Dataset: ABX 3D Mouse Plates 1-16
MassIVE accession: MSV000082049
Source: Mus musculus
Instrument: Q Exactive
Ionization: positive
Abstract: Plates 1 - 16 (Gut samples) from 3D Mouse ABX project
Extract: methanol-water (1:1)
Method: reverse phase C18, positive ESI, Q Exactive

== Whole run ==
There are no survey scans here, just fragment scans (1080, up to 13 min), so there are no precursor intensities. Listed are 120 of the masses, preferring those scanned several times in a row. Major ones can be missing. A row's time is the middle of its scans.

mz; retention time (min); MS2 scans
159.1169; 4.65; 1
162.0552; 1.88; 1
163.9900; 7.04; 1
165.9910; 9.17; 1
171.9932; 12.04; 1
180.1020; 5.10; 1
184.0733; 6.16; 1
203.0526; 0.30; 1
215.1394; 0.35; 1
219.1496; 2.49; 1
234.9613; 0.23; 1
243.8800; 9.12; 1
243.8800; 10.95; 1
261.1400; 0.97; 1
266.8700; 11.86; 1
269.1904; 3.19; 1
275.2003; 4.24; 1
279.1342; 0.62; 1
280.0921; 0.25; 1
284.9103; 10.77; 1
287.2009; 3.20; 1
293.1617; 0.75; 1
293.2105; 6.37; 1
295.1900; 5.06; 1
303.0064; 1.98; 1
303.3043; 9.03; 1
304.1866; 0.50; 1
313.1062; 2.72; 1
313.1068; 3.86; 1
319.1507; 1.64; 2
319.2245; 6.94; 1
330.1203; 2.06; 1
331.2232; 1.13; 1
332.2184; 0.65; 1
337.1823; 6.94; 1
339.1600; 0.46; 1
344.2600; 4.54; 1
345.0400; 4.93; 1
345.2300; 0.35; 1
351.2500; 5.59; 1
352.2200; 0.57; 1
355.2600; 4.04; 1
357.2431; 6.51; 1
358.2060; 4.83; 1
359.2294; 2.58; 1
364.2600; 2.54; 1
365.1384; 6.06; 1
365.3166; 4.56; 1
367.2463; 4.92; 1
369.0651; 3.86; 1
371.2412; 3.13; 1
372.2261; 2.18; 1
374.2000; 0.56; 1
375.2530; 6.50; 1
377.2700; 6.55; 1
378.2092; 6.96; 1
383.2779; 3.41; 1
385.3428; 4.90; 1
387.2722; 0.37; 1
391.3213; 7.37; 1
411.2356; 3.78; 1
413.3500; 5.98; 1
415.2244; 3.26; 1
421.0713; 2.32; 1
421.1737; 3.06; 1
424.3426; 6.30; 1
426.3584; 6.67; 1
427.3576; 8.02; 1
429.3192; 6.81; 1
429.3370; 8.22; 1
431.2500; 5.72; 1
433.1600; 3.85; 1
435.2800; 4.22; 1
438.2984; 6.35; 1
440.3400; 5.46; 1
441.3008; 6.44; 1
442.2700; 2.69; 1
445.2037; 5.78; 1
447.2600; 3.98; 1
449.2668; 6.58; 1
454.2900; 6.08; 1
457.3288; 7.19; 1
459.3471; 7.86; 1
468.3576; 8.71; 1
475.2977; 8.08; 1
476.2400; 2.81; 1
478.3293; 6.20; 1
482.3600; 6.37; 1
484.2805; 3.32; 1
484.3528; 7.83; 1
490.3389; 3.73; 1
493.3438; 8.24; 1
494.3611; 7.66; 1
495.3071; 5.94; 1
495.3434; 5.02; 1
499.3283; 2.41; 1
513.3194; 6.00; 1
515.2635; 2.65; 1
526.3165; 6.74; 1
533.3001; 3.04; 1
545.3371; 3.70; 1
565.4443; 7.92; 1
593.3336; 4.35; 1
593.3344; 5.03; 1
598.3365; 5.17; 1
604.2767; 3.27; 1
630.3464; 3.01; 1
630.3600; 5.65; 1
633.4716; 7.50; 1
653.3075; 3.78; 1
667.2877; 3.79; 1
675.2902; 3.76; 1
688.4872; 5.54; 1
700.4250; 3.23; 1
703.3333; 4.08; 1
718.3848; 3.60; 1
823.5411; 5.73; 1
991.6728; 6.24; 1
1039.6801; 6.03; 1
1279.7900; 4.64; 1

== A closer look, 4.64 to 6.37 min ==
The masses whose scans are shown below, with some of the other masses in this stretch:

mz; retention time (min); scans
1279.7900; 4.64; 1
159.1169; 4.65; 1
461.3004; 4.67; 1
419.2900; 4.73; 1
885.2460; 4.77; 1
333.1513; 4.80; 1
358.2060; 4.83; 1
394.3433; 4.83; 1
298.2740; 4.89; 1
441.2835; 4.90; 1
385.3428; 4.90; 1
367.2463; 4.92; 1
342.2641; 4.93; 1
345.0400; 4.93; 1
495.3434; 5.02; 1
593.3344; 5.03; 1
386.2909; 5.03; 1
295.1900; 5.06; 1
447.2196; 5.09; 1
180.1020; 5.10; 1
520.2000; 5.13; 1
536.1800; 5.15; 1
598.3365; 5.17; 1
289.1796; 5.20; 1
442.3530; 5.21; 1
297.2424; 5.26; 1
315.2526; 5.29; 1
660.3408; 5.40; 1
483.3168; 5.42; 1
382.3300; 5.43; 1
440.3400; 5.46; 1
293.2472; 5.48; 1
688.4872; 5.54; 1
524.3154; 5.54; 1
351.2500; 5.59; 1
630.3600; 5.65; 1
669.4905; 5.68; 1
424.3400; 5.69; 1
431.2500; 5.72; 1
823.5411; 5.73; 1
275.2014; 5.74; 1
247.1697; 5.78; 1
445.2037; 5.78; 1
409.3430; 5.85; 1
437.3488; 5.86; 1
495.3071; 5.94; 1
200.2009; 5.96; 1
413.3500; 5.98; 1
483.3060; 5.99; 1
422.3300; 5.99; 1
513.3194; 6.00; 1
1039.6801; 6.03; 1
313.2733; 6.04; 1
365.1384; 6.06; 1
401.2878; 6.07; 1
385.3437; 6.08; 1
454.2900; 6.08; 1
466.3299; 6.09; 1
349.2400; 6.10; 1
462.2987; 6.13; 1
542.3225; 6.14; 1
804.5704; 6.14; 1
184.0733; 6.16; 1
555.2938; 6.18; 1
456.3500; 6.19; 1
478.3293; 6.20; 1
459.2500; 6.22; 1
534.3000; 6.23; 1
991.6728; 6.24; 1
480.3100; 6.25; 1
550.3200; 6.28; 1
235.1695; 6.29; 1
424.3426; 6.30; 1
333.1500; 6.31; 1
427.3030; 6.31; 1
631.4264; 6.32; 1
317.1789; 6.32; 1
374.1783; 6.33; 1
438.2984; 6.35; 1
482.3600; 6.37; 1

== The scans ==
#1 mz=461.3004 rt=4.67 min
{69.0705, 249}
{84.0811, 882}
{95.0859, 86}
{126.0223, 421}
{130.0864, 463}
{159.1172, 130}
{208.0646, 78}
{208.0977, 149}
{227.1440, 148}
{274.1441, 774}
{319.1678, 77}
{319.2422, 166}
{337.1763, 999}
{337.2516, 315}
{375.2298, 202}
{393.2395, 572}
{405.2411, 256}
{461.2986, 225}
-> Ion C26H41N2O5+, likely [M+H]+ of C26H40N2O5; structure open. Estimated probability 0.87.
Annotated peaks:
69.0705 = C5H9+
84.0811 = C5H10N+
95.0859 = C7H11+
130.0864 = C6H12NO2+
159.1172 = C12H15+
208.0977 = C11H14NO3+
227.1440 = C16H19O+
274.1441 = C16H20NO3+ loss of C10H21NO2
319.2422 = C24H31+
337.1763 = C17H25N2O5+ loss of C9H16
375.2298 = C21H31N2O4+ loss of C5H10O
393.2395 = C21H33N2O5+ loss of C5H8
405.2411 = C22H33N2O5+ loss of C4H8
461.2986 = C26H41N2O5+ precursor

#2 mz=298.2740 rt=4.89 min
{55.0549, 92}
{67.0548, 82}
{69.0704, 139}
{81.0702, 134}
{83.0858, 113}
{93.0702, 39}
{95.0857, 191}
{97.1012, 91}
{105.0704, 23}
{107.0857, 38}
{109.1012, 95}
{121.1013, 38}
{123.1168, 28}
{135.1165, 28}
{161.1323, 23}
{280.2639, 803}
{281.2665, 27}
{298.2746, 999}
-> Ion formula C18H36NO2+; adduct and structure open. Estimated probability 1.00.
Annotated peaks:
55.0549 = C4H7+
67.0548 = C5H7+
69.0704 = C5H9+
81.0702 = C6H9+
83.0858 = C6H11+
93.0702 = C7H9+
95.0857 = C7H11+
97.1012 = C7H13+
107.0857 = C8H11+
109.1012 = C8H13+ loss of C10H23NO2
121.1013 = C9H13+
280.2639 = C18H34NO+ loss of H2O
298.2746 = C18H36NO2+ precursor

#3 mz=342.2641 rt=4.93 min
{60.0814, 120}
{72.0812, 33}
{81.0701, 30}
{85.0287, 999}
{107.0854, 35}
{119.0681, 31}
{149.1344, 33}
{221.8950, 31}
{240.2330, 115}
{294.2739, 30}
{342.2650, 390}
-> Ion formula C19H36NO4+; adduct and structure open. Estimated probability 1.00. Class: Fatty Acyls.
Annotated peaks:
60.0814 = C3H10N+
85.0287 = C4H5O2+
240.2330 = C15H30NO+ loss of C4H6O3
342.2650 = C19H36NO4+ precursor

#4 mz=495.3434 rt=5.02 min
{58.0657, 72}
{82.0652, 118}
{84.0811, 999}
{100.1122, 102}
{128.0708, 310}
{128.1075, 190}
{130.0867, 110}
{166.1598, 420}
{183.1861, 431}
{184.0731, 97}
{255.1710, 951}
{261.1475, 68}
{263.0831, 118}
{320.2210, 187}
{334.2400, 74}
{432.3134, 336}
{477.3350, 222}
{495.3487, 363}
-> Ion formula C27H47N2O6+; adduct and structure open. Estimated probability 0.93. Class: Carboxylic acids and derivatives.
Annotated peaks:
58.0657 = C3H8N+
82.0652 = C5H8N+
84.0811 = C5H10N+
100.1122 = C6H14N+
128.0708 = C6H10NO2+
128.1075 = C7H14NO+
130.0867 = C6H12NO2+
166.1598 = C11H20N+
183.1861 = C11H23N2+
255.1710 = C13H23N2O3+
334.2400 = C20H32NO3+ loss of C7H15NO3
432.3134 = C26H42NO4+ loss of CH5NO2
477.3350 = C27H45N2O5+ loss of H2O
495.3487 = C27H47N2O6+ precursor

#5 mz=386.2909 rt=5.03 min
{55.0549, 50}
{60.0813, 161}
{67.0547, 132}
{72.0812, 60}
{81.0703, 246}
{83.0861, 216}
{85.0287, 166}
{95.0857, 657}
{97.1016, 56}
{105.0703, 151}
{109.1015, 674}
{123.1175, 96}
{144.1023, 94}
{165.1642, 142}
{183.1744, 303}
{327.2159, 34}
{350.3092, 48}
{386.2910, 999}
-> Ion C21H40NO5+, likely [M+H]+ of C21H39NO5; structure open. Estimated probability 0.82.
Annotated peaks:
55.0549 = C4H7+
60.0813 = C3H10N+
67.0547 = C5H7+
72.0812 = C4H10N+
81.0703 = C6H9+
83.0861 = C6H11+
85.0287 = C4H5O2+
95.0857 = C7H11+
97.1016 = C7H13+
105.0703 = C8H9+
109.1015 = C8H13+
123.1175 = C9H15+
144.1023 = C7H14NO2+
165.1642 = C12H21+
183.1744 = C12H23O+
327.2159 = C18H31O5+ loss of C3H9N
386.2910 = C21H40NO5+ precursor

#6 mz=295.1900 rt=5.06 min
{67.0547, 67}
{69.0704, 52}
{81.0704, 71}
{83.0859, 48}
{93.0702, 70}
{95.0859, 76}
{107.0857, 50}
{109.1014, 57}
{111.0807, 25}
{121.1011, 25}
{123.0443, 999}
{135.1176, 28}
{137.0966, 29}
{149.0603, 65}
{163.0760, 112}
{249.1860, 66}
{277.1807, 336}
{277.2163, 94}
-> Ion C17H27O4+, likely [M+H]+ of C17H26O4; structure open. Estimated probability 0.99.
Annotated peaks:
67.0547 = C5H7+
69.0704 = C5H9+
81.0704 = C6H9+
83.0859 = C6H11+
93.0702 = C7H9+
95.0859 = C7H11+
107.0857 = C8H11+ loss of C9H16O4
109.1014 = C8H13+ loss of C9H14O4
123.0443 = C7H7O2+ loss of C10H20O2
149.0603 = C9H9O2+ loss of C8H18O2
163.0760 = C10H11O2+ loss of C7H16O2
249.1860 = C16H25O2+ loss of CH2O2
277.1807 = C17H25O3+ loss of H2O
Chance of each structure for C17H26O4 [M+H]+:
O=C(O)CCCCCCCCCCc1cc(O)cc(O)c1 (in silico): 0.20
11-(3,4-dihydroxyphenyl)undecanoic acid, O=C(O)CCCCCCCCCCc1ccc(O)c(O)c1: 0.04
not listed: 0.76

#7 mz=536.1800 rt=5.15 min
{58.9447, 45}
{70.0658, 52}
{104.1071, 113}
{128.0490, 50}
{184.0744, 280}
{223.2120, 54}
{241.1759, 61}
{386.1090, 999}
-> Small ions: 104.1071 C5H14NO+, 70.0658 C4H8N+. Formula: undetermined. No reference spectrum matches.

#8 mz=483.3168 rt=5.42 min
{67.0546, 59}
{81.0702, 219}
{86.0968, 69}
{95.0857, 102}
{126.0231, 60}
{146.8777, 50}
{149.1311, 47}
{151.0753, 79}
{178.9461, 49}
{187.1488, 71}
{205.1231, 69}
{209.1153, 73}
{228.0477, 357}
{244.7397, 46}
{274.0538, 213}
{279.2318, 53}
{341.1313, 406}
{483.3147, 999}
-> Small ions: 95.0857 C7H11+, 86.0968 C5H12N+, 81.0702 C6H9+, 67.0546 C5H7+. Commonly read as 86.0968 (leucine or isoleucine immonium), though other structures fit. Formula: undetermined. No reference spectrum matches.

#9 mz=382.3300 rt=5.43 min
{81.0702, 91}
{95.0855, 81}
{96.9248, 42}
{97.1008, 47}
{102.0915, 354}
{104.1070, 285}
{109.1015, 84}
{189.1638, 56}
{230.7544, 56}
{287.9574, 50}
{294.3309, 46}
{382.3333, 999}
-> Ion formula C23H44NO3+; adduct and structure open. Estimated probability 1.00. Class: Fatty Acyls.
Annotated peaks:
81.0702 = C6H9+
95.0855 = C7H11+
97.1008 = C7H13+
102.0915 = C5H12NO+
104.1070 = C5H14NO+
109.1015 = C8H13+
189.1638 = C14H21+
382.3333 = C23H44NO3+ precursor

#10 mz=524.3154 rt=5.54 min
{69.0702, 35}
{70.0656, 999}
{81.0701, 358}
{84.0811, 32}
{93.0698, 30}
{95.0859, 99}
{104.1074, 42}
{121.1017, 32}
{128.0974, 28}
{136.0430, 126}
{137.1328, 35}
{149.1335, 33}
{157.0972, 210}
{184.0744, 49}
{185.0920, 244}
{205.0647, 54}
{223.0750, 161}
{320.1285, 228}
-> Ion C27H46N3O5S+, likely [M+H]+ of C27H45N3O5S; structure open. Estimated probability 0.95.
Annotated peaks:
70.0656 = C4H8N+
81.0701 = C6H9+
95.0859 = C7H11+
104.1074 = C5H14NO+
136.0430 = C4H10NO2S+
157.0972 = C7H13N2O2+
185.0920 = C8H13N2O3+
320.1285 = C12H22N3O5S+

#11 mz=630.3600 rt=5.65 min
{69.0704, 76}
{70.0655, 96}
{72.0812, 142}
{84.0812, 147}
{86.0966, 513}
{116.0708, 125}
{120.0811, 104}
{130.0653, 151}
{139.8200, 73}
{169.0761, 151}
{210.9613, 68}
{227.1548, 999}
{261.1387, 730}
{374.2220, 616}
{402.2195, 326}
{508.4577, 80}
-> Small ions: 130.0653 C9H8N+, 120.0811 C8H10N+, 116.0708 C5H10NO2+, 86.0966 C5H12N+, 84.0812 C5H10N+, 72.0812 C4H10N+, 70.0655 C4H8N+, 69.0704 C5H9+. Commonly read as 130.0653 (indole methylene), 86.0966 (leucine or isoleucine immonium), though other structures fit. Formula: undetermined. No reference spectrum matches.

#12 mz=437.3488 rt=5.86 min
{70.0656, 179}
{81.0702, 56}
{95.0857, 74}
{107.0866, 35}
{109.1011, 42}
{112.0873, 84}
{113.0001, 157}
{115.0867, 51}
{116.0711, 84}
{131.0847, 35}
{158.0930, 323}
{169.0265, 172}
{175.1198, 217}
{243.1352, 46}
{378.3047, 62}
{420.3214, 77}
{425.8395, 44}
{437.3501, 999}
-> C24H44N4O3, [M+H]+: FA 18:2 amide of arginine or an isomer (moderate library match). The chain is known only by its carbons and double bonds. (N-acyl amide).
Annotated peaks:
70.0656 = C4H8N+
81.0702 = C6H9+
95.0857 = C7H11+
107.0866 = C8H11+
109.1011 = C8H13+
112.0873 = C5H10N3+
115.0867 = C5H11N2O+
116.0711 = C5H10NO2+
158.0930 = C6H12N3O2+
175.1198 = C6H15N4O2+
420.3214 = C24H42N3O3+ loss of NH3
437.3501 = C24H45N4O3+ precursor

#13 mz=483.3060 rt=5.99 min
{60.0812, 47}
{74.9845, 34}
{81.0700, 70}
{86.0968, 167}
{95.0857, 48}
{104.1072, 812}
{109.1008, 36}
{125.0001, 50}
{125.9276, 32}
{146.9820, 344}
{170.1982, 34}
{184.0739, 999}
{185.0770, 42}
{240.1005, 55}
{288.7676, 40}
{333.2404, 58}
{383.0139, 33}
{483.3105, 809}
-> Small ions: 104.1072 C5H14NO+, 86.0968 C5H12N+, 81.0700 C6H9+. Commonly read as 104.1072 (choline), though other structures fit. Formula: undetermined. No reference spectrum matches.

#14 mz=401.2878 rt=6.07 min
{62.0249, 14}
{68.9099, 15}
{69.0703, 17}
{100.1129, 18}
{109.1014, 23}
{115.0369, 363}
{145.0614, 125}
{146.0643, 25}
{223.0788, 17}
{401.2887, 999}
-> Tentative composition C20H42NaO6+. A better scan would help confirm this. Estimated probability 0.72.
Annotated peaks:
69.0703 = C5H9+
109.1014 = C8H13+
115.0369 = C3H8NaO3+
401.2887 = C20H42NaO6+ precursor

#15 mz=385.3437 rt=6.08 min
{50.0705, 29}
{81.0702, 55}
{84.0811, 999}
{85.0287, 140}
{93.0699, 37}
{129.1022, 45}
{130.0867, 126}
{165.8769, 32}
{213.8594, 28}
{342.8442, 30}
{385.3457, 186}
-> Ion C22H45N2O3+, likely [M+H]+ of C22H44N2O3; structure open. Estimated probability 0.95. Class: Carboxylic acids and derivatives.
Annotated peaks:
81.0702 = C6H9+
84.0811 = C5H10N+
85.0287 = C4H5O2+
129.1022 = C6H13N2O+
130.0867 = C6H12NO2+
385.3457 = C22H45N2O3+ precursor
Chance of each structure for C22H44N2O3 [M+H]+:
2-amino-6-(hexadecanoylamino)hexanoic acid, CCCCCCCCCCCCCCCC(=O)NCCCCC(N)C(=O)O: 0.18
Lys-C16:0, CCCCCCCCCCCCCCCC(=O)NC(CCCCN)C(=O)O: 0.12
not listed: 0.70

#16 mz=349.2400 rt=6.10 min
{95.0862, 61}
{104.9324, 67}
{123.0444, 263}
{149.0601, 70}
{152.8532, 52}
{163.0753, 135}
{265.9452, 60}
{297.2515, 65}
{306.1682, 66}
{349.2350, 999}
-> Small ions: 123.0444 C7H7O2+, 95.0862 C7H11+. Tentative formulas, best first: C18H37O4S+ 0.26. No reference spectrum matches.

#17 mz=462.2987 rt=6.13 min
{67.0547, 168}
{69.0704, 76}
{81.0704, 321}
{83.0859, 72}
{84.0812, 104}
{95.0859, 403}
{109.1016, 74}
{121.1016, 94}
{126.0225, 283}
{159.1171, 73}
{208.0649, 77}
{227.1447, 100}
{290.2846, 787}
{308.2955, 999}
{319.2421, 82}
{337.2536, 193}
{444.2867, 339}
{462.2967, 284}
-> Probably LPE O-18:3, C23H44NO6P, as [M+H]+. Estimated probability 0.80.
Annotated peaks:
67.0547 = C5H7+
69.0704 = C5H9+
81.0704 = C6H9+
83.0859 = C6H11+
84.0812 = C5H10N+
95.0859 = C7H11+
109.1016 = C8H13+
121.1016 = C9H13+
159.1171 = C12H15+
227.1447 = C16H19O+
290.2846 = C20H36N+ loss of C3H9O6P
308.2955 = C20H38NO+ loss of C3H7O5P
444.2867 = C23H43NO5P+ loss of H2O
462.2967 = C23H45NO6P+ precursor

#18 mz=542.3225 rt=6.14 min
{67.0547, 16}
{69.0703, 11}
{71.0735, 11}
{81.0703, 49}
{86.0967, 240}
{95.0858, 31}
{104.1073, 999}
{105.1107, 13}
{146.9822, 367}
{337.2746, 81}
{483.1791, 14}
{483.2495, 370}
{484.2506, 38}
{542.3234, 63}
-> Ion C26H50NNaO7P+, likely [M+Na]+ of C26H50NO7P; structure open. Estimated probability 0.95. Class: Glycerophospholipids.
Annotated peaks:
81.0703 = C6H9+
86.0967 = C5H12N+
104.1073 = C5H14NO+
146.9822 = C2H5NaO4P+
337.2746 = C21H37O3+
483.2495 = C23H41NaO7P+ loss of C3H9N
542.3234 = C26H50NNaO7P+ precursor

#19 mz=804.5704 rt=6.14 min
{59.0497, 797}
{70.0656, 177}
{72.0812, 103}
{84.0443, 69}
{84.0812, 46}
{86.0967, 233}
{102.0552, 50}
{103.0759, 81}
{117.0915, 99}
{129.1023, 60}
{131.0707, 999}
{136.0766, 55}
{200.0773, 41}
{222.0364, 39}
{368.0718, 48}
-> Tentative composition C39H82NO15+. Estimated probability 0.69.
Annotated peaks:
59.0497 = C3H7O+
103.0759 = C5H11O2+
117.0915 = C6H13O2+
131.0707 = C6H11O3+
200.0773 = C5H14NO7+

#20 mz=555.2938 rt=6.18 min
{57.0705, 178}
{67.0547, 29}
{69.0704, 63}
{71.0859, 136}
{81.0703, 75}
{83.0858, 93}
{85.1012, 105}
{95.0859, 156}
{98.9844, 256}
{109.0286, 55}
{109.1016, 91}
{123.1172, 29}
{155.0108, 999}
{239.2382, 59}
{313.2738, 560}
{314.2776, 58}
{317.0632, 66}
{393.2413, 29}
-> Probably LPI 16:0, C25H49O12P, as [M+H-H2O]+. Estimated probability 0.83.
Annotated peaks:
57.0705 = C4H9+
69.0704 = C5H9+
71.0859 = C5H11+
81.0703 = C6H9+
83.0858 = C6H11+
85.1012 = C6H13+
95.0859 = C7H11+
98.9844 = H4O4P+
109.0286 = C6H5O2+
109.1016 = C8H13+
155.0108 = C3H8O5P+
239.2382 = C16H31O+
313.2738 = C19H37O3+
317.0632 = C9H18O10P+

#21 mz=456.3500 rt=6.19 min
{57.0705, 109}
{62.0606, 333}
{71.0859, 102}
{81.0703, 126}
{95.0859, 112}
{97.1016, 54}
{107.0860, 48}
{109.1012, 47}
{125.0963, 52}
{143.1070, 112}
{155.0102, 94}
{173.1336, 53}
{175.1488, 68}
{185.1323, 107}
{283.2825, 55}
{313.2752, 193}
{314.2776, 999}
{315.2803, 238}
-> Small ions: 173.1336 C13H17+, 143.1070 C8H15O2+, 125.0963 C8H13O+, 97.1016 C7H13+, 95.0859 C7H11+, 81.0703 C6H9+, 71.0859 C5H11+, 62.0606 C2H8NO+, 57.0705 C4H9+. Formula: undetermined. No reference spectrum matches.

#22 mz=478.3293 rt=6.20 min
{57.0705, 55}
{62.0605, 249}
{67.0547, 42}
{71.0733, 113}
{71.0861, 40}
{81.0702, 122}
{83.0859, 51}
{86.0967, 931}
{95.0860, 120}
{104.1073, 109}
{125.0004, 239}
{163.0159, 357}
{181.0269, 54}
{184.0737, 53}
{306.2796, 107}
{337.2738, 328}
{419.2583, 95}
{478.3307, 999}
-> Probably LPC 16:0, C24H50NO7P, as [M+H-H2O]+. Estimated probability 0.80.
Annotated peaks:
57.0705 = C4H9+
62.0605 = C2H8NO+
67.0547 = C5H7+
71.0861 = C5H11+
81.0702 = C6H9+
83.0859 = C6H11+
86.0967 = C5H12N+
95.0860 = C7H11+
104.1073 = C5H14NO+
125.0004 = C2H6O4P+
163.0159 = C5H8O4P+
181.0269 = C5H10O5P+
184.0737 = C5H15NO4P+
306.2796 = C20H36NO+
337.2738 = C21H37O3+
419.2583 = C21H40O6P+ loss of C3H9N
478.3307 = C24H49NO6P+ precursor

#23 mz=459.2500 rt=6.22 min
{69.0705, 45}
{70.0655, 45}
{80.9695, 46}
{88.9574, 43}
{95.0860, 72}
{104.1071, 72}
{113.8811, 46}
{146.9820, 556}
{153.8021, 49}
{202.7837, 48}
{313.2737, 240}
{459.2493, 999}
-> Tentative composition C21H41NaO7P+. Estimated probability 0.59. Class: Glycerophospholipids.
Annotated peaks:
69.0705 = C5H9+
95.0860 = C7H11+
146.9820 = C2H5NaO4P+
313.2737 = C19H37O3+ loss of C2H4NaO4P
459.2493 = C21H41NaO7P+ precursor
Chance of each structure for C21H41O7P [M+Na]+:
CCCCCCCCCCCCCCCC(=O)OCC(O)COP1(=O)OCCO1 (in silico): 0.12
not listed: 0.88

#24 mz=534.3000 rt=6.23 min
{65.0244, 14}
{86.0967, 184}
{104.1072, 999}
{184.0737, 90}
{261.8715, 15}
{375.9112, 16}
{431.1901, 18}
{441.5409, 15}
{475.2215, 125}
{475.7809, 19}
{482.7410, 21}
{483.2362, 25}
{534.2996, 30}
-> Small ions: 104.1072 C5H14NO+, 86.0967 C5H12N+. Commonly read as 104.1072 (choline), though other structures fit. Formula: undetermined. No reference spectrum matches.

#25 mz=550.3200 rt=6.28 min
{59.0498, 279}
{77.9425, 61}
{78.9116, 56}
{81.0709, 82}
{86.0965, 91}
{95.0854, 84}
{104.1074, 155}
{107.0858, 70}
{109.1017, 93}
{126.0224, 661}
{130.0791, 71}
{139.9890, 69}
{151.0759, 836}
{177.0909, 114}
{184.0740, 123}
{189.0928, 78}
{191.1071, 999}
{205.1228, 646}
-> Ion formula C30H48NO6S+; adduct and structure open. Estimated probability 0.99.
Annotated peaks:
59.0498 = C3H7O+
81.0709 = C6H9+
86.0965 = C5H12N+
95.0854 = C7H11+
104.1074 = C5H14NO+
107.0858 = C8H11+
109.1017 = C8H13+
126.0224 = C2H8NO3S+
151.0759 = C9H11O2+
177.0909 = C11H13O2+
191.1071 = C12H15O2+
205.1228 = C13H17O2+

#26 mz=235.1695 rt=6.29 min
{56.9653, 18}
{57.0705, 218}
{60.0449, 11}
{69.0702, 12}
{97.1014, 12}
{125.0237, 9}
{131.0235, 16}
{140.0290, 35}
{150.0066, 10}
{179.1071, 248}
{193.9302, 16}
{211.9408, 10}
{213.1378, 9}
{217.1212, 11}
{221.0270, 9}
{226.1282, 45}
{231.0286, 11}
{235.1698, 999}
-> [M+H]+ of C15H22O2; a weak lead is 3,5-Ditert-butyl-4-hydroxybenzaldehyde, CC(C)(C)c1cc(C=O)cc(C(C)(C)C)c1O or something close to it. A better scan would help confirm this. Estimated probability 0.54.
Annotated peaks:
57.0705 = C4H9+ loss of C11H14O2
69.0702 = C5H9+ loss of C10H14O2
97.1014 = C7H13+ loss of C8H10O2
179.1071 = C11H15O2+ loss of C4H8
235.1698 = C15H23O2+ precursor
Chance of each structure for C15H22O2 [M+H]+:
3,5-Ditert-butyl-4-hydroxybenzaldehyde, CC(C)(C)c1cc(C=O)cc(C(C)(C)C)c1O: 0.35
3,5-Di-tert-butylsalicylaldehyde, CC(C)(C)c1cc(C=O)c(O)c(C(C)(C)C)c1: 0.10
not listed: 0.55

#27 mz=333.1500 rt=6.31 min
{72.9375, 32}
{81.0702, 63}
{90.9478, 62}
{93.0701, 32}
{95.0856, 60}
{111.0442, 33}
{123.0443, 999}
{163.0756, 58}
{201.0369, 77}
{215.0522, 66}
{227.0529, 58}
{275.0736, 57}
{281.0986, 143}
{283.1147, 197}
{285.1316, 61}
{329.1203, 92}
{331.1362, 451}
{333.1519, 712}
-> Small ions: 123.0443 C7H7O2+, 95.0856 C7H11+, 81.0702 C6H9+. Formula: undetermined. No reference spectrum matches.

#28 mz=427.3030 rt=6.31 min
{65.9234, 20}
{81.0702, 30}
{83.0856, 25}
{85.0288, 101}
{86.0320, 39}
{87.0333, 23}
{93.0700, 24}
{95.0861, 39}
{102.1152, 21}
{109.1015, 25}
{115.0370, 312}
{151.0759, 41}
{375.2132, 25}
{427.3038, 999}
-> Tentative composition C22H44NaO6+. A better scan would help confirm this. Estimated probability 0.82.
Annotated peaks:
81.0702 = C6H9+
83.0856 = C6H11+
85.0288 = C4H5O2+
93.0700 = C7H9+
95.0861 = C7H11+
109.1015 = C8H13+
115.0370 = C3H8NaO3+
151.0759 = C9H11O2+
427.3038 = C22H44NaO6+ precursor

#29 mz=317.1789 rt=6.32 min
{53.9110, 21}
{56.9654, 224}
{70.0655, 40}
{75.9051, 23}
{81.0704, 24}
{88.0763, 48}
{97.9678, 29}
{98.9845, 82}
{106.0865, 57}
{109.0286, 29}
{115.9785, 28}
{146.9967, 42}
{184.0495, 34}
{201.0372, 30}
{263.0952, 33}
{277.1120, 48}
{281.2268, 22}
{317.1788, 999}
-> Small ions: 109.0286 C6H5O2+, 106.0865 C4H12NO2+, 88.0763 C4H10NO+, 81.0704 C6H9+, 70.0655 C4H8N+. Commonly read as 70.0655 (proline immonium), though other structures fit. Formula: undetermined. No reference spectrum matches.

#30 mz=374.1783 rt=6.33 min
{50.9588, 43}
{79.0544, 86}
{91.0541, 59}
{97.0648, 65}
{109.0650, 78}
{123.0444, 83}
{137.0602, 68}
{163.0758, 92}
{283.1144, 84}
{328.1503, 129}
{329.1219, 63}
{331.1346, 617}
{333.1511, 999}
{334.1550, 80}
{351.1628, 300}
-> Likely metal adduct ion. Estimated probability 0.58.

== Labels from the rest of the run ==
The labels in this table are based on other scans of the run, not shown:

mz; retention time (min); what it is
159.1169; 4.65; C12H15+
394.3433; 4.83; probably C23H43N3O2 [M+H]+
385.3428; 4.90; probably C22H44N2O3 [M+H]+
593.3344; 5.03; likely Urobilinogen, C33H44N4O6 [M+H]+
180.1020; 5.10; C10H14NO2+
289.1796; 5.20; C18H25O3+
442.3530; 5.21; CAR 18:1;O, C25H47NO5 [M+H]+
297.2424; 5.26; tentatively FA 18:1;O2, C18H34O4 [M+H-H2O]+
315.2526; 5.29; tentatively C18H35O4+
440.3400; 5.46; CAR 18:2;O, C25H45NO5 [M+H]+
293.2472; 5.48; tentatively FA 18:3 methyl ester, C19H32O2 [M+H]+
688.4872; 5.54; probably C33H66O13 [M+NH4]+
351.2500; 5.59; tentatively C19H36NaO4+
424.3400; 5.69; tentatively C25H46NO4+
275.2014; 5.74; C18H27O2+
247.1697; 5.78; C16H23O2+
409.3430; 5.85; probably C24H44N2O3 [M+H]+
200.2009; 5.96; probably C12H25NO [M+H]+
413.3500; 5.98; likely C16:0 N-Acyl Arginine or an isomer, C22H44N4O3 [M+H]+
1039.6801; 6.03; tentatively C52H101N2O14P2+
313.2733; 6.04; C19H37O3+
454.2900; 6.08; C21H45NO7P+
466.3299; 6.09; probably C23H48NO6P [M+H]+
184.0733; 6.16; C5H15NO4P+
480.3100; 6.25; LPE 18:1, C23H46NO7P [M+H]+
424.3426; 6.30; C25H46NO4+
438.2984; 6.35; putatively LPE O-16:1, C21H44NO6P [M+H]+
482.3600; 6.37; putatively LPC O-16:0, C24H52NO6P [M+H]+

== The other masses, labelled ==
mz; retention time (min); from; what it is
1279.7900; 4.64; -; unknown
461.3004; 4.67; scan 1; probably C26H40N2O5 [M+H]+
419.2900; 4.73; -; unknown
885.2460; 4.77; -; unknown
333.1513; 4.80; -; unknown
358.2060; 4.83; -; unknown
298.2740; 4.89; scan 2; C18H36NO2+
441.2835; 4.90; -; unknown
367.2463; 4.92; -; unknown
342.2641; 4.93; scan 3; C19H36NO4+
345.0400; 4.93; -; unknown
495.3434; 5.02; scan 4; C27H47N2O6+
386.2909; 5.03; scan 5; probably C21H39NO5 [M+H]+
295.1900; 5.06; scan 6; probably C17H26O4 [M+H]+
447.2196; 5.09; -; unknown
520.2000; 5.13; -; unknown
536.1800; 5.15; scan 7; unknown
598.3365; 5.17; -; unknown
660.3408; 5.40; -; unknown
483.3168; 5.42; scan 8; unknown
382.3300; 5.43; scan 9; C23H44NO3+
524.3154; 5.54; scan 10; probably C27H45N3O5S [M+H]+
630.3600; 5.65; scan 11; unknown
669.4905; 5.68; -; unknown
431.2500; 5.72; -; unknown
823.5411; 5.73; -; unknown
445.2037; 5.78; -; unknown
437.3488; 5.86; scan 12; tentatively FA 18:2 amide of arginine or an isomer, C24H44N4O3 [M+H]+
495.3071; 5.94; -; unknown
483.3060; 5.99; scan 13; unknown
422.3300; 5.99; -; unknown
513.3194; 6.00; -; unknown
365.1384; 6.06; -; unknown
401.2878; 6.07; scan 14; tentatively C20H42NaO6+
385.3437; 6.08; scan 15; probably C22H44N2O3 [M+H]+
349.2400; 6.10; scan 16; unknown
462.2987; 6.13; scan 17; likely LPE O-18:3, C23H44NO6P [M+H]+
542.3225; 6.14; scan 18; probably C26H50NO7P [M+Na]+
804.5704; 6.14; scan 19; tentatively C39H82NO15+
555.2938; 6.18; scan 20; likely LPI 16:0, C25H49O12P [M+H-H2O]+
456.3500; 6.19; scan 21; unknown
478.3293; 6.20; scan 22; likely LPC 16:0, C24H50NO7P [M+H-H2O]+
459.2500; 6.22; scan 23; tentatively C21H41NaO7P+
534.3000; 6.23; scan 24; unknown
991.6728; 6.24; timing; probably [2M+H]+ of the molecule that gives 478.3293 (likely LPC 16:0)
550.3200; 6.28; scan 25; C30H48NO6S+
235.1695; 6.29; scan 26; tentatively 3,5-Ditert-butyl-4-hydroxybenzaldehyde or an isomer, C15H22O2 [M+H]+, usually a lab contaminant
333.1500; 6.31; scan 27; unknown
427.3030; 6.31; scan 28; tentatively C22H44NaO6+
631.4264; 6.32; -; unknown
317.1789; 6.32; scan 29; unknown
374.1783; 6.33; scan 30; probably a metal adduct ion

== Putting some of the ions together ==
- At 6.20 min, 2 masses probably come from one molecule, likely LPC 16:0 (C24H50NO7P): 478.3293 [M+H-H2O]+ and 991.6728 [2M+H]+.